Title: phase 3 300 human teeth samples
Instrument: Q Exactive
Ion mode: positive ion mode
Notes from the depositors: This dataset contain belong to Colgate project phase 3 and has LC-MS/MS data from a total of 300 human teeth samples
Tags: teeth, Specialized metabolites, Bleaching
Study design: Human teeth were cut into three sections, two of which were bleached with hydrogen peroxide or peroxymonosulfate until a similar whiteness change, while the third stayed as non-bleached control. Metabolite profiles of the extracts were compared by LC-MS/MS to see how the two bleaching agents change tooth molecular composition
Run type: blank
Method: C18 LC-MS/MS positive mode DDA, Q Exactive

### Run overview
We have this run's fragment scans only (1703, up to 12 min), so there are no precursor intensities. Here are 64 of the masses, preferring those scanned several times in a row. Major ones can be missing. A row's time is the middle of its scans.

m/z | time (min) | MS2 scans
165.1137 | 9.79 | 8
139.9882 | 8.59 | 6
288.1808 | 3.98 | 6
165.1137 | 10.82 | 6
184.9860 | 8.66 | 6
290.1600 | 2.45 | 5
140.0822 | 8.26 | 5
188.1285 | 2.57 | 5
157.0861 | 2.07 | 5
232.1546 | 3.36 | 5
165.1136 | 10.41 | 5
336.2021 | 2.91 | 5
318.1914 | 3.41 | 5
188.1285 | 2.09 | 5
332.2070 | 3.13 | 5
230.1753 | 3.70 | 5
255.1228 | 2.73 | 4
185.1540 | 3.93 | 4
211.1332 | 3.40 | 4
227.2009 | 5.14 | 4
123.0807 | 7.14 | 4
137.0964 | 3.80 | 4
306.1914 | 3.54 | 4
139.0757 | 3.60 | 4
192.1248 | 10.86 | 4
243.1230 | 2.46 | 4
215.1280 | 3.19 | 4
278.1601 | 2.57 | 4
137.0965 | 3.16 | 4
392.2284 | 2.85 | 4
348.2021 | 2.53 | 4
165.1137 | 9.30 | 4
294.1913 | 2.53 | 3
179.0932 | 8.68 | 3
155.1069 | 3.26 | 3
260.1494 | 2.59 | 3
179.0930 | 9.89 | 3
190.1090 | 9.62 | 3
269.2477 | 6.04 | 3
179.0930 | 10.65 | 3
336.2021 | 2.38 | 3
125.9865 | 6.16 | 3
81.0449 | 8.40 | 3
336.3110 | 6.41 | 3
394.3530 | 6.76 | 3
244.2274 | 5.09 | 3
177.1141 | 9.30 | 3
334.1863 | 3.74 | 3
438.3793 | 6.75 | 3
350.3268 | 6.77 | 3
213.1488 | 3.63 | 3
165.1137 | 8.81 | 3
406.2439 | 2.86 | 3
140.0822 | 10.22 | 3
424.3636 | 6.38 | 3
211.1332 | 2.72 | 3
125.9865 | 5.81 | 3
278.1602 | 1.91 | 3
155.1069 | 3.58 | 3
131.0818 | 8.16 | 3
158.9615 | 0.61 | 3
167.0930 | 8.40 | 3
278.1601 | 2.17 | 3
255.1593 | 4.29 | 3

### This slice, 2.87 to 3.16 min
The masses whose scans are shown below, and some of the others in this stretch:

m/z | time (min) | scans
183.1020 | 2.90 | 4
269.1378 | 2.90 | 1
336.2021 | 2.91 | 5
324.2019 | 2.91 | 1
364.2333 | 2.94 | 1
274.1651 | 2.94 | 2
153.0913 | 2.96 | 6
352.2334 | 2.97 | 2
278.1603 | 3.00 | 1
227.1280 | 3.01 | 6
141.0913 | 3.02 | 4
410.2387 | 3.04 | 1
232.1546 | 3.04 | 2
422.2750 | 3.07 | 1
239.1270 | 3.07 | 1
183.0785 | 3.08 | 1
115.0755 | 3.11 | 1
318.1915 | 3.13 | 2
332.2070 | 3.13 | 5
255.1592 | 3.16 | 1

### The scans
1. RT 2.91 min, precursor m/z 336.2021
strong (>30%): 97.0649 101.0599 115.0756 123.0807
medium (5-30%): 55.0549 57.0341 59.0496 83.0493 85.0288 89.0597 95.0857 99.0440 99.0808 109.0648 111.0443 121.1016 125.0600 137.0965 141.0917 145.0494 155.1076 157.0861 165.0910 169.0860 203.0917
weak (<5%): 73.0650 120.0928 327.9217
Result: C15H30NO7+; most likely C15H26O7 as [M+NH4]+. No structure assigned. Estimated probability 0.88.
Peak formulas, by exact mass: m/z 203.0917 C9H15O5+; m/z 169.0860 C9H13O3+; m/z 165.0910 C10H13O2+; m/z 157.0861 C8H13O3+; m/z 155.1076 C9H15O2+; m/z 145.0494 C6H9O4+; m/z 141.0917 C8H13O2+; m/z 137.0965 C9H13O+; m/z 125.0600 C7H9O2+; m/z 121.1016 C9H13+; m/z 115.0756 C6H11O2+; m/z 111.0443 C6H7O2+; m/z 109.0648 C7H9O+; m/z 101.0599 C5H9O2+; m/z 99.0808 C6H11O+; m/z 99.0440 C5H7O2+; m/z 97.0649 C6H9O+; m/z 95.0857 C7H11+; m/z 89.0597 C4H9O2+; m/z 85.0288 C4H5O2+; m/z 83.0493 C5H7O+; m/z 73.0650 C4H9O+; m/z 59.0496 C3H7O+; m/z 57.0341 C3H5O+; m/z 55.0549 C4H7+

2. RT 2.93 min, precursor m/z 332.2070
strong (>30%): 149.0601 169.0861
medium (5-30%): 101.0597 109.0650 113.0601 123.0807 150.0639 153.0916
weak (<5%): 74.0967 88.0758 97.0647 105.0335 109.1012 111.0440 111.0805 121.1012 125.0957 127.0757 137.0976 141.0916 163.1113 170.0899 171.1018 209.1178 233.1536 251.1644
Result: C16H30NO6+; most likely C16H26O6 as [M+NH4]+. No structure assigned. A better scan would help confirm this. Estimated probability 0.82.
Peak formulas, by exact mass: m/z 251.1644 C15H23O3+; m/z 169.0861 C9H13O3+; m/z 153.0916 C9H13O2+; m/z 149.0601 C9H9O2+; m/z 113.0601 C6H9O2+; m/z 111.0805 C7H11O+; m/z 109.0650 C7H9O+; m/z 105.0335 C7H5O+; m/z 101.0597 C5H9O2+

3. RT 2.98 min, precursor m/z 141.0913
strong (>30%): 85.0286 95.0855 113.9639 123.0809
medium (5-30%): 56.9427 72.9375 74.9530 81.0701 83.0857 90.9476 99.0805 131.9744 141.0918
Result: C8H13O2+; most likely C8H12O2 as [M+H]+. No structure assigned. Estimated probability 0.89.
Peak formulas, by exact mass: m/z 141.0918 C8H13O2+ precursor; m/z 99.0805 C6H11O+ (loss of C2H2O); m/z 95.0855 C7H11+ (loss of CH2O2); m/z 85.0286 C4H5O2+ (loss of C4H8); m/z 83.0857 C6H11+ (loss of C2H2O2); m/z 81.0701 C6H9+ (loss of C2H4O2)
Chance of each structure for C8H12O2 [M+H]+: 6-methylhept-5-ene-2,4-dione, CC(=O)CC(=O)C=C(C)C: 9%; Dimedone, CC1(C)CC(=O)CC(=O)C1: 9%; 2,2,6-trimethyl-3H-pyran-4-one, CC1=CC(=O)CC(C)(C)O1: 7%; something else: 75%

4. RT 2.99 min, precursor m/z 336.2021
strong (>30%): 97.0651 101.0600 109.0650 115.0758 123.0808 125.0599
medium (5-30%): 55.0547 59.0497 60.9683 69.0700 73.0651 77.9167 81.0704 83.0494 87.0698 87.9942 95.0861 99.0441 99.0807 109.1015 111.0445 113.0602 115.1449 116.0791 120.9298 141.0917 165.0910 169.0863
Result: C15H30NO7+; most likely C15H26O7 as [M+NH4]+. No structure assigned. Estimated probability 0.87.
Peak formulas, by exact mass: m/z 169.0863 C9H13O3+; m/z 165.0910 C10H13O2+; m/z 141.0917 C8H13O2+; m/z 125.0599 C7H9O2+; m/z 115.0758 C6H11O2+; m/z 113.0602 C6H9O2+; m/z 111.0445 C6H7O2+; m/z 109.1015 C8H13+; m/z 109.0650 C7H9O+; m/z 101.0600 C5H9O2+; m/z 99.0807 C6H11O+; m/z 99.0441 C5H7O2+; m/z 97.0651 C6H9O+; m/z 95.0861 C7H11+; m/z 83.0494 C5H7O+; m/z 81.0704 C6H9+; m/z 73.0651 C4H9O+; m/z 69.0700 C5H9+; m/z 59.0497 C3H7O+; m/z 55.0547 C4H7+

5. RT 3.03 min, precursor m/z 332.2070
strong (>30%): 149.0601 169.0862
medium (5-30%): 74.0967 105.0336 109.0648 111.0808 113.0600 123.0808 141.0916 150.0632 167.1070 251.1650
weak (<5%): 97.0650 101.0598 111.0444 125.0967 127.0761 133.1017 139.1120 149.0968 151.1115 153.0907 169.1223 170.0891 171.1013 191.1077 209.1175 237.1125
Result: C16H30NO6+; most likely C16H26O6 as [M+NH4]+. No structure assigned. A better scan would help confirm this. Estimated probability 0.81.
Peak formulas, by exact mass: m/z 251.1650 C15H23O3+; m/z 171.1013 C9H15O3+; m/z 169.1223 C10H17O2+; m/z 169.0862 C9H13O3+; m/z 167.1070 C10H15O2+; m/z 153.0907 C9H13O2+; m/z 149.0601 C9H9O2+; m/z 141.0916 C8H13O2+; m/z 133.1017 C10H13+; m/z 113.0600 C6H9O2+; m/z 111.0808 C7H11O+; m/z 109.0648 C7H9O+; m/z 105.0336 C7H5O+; m/z 101.0598 C5H9O2+

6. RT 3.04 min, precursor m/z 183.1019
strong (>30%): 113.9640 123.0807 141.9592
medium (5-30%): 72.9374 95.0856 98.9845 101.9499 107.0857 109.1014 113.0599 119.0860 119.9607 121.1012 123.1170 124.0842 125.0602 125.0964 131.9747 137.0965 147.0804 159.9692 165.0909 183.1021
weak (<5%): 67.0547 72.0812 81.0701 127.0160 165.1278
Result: C10H15O3+; most likely C10H14O3 as [M+H]+. No structure assigned. Some main peaks are unassigned, so the spectrum may be mixed.

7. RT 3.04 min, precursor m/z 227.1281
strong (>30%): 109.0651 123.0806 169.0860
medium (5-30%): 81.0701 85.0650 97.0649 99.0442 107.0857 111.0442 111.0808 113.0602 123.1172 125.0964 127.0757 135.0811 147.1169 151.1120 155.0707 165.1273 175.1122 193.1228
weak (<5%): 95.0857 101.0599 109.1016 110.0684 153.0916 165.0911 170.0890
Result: C12H19O4+; most likely C12H18O4 as [M+H]+. No structure assigned. Estimated probability 0.87.
Peak formulas, by exact mass: m/z 169.0860 C9H13O3+ (loss of C3H6O); m/z 165.1273 C11H17O+ (loss of CH2O3); m/z 155.0707 C8H11O3+ (loss of C4H8O); m/z 153.0916 C9H13O2+ (loss of C3H6O2); m/z 151.1120 C10H15O+ (loss of C2H4O3); m/z 147.1169 C11H15+ (loss of CH4O4); m/z 135.0811 C9H11O+ (loss of C3H8O3); m/z 127.0757 C7H11O2+; m/z 125.0964 C8H13O+; m/z 123.1172 C9H15+; m/z 113.0602 C6H9O2+; m/z 111.0808 C7H11O+; m/z 111.0442 C6H7O2+; m/z 109.1016 C8H13+; m/z 109.0651 C7H9O+; m/z 107.0857 C8H11+; m/z 101.0599 C5H9O2+; m/z 99.0442 C5H7O2+; m/z 97.0649 C6H9O+; m/z 95.0857 C7H11+; m/z 85.0650 C5H9O+; m/z 81.0701 C6H9+

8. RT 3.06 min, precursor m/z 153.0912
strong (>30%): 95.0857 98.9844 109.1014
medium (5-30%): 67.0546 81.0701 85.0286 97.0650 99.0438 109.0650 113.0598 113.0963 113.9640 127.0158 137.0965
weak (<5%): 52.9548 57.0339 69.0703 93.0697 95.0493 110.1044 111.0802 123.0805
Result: The ion is C9H13O2+. Estimated probability 1.00.
Peak formulas, by exact mass: m/z 113.0598 C6H9O2+ (loss of C3H4); m/z 111.0802 C7H11O+ (loss of C2H2O); m/z 109.1014 C8H13+ (loss of CO2); m/z 109.0650 C7H9O+ (loss of C2H4O); m/z 99.0438 C5H7O2+ (loss of C4H6); m/z 97.0650 C6H9O+ (loss of C3H4O); m/z 95.0857 C7H11+ (loss of C2H2O2); m/z 95.0493 C6H7O+ (loss of C3H6O); m/z 85.0286 C4H5O2+ (loss of C5H8); m/z 81.0701 C6H9+ (loss of C3H4O2); m/z 69.0703 C5H9+ (loss of C4H4O2); m/z 67.0546 C5H7+ (loss of C4H6O2)

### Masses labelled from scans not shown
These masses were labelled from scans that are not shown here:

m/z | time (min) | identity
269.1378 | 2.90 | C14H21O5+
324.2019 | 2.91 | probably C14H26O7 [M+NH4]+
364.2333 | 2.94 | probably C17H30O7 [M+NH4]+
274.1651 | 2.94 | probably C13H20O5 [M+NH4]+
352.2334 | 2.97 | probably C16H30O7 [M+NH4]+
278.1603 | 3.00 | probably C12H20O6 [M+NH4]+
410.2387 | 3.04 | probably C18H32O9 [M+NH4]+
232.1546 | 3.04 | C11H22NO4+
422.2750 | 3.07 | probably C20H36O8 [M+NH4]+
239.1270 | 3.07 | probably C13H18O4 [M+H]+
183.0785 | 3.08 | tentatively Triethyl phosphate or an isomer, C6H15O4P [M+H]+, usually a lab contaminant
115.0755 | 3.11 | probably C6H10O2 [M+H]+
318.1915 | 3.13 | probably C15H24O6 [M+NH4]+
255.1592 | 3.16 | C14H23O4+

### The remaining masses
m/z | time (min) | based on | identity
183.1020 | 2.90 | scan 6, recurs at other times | probably C10H14O3 [M+H]+ (the spectrum may be mixed) (perhaps background, or a peak's tail)
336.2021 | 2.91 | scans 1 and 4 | probably C15H26O7 [M+NH4]+
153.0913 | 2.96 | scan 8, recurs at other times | C9H13O2+ (perhaps background, or a peak's tail)
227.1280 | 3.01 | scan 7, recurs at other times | probably C12H18O4 [M+H]+ (perhaps background, or a peak's tail)
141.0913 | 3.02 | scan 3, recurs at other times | probably C8H12O2 [M+H]+ (perhaps background, or a peak's tail)
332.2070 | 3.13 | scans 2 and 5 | probably C16H26O6 [M+NH4]+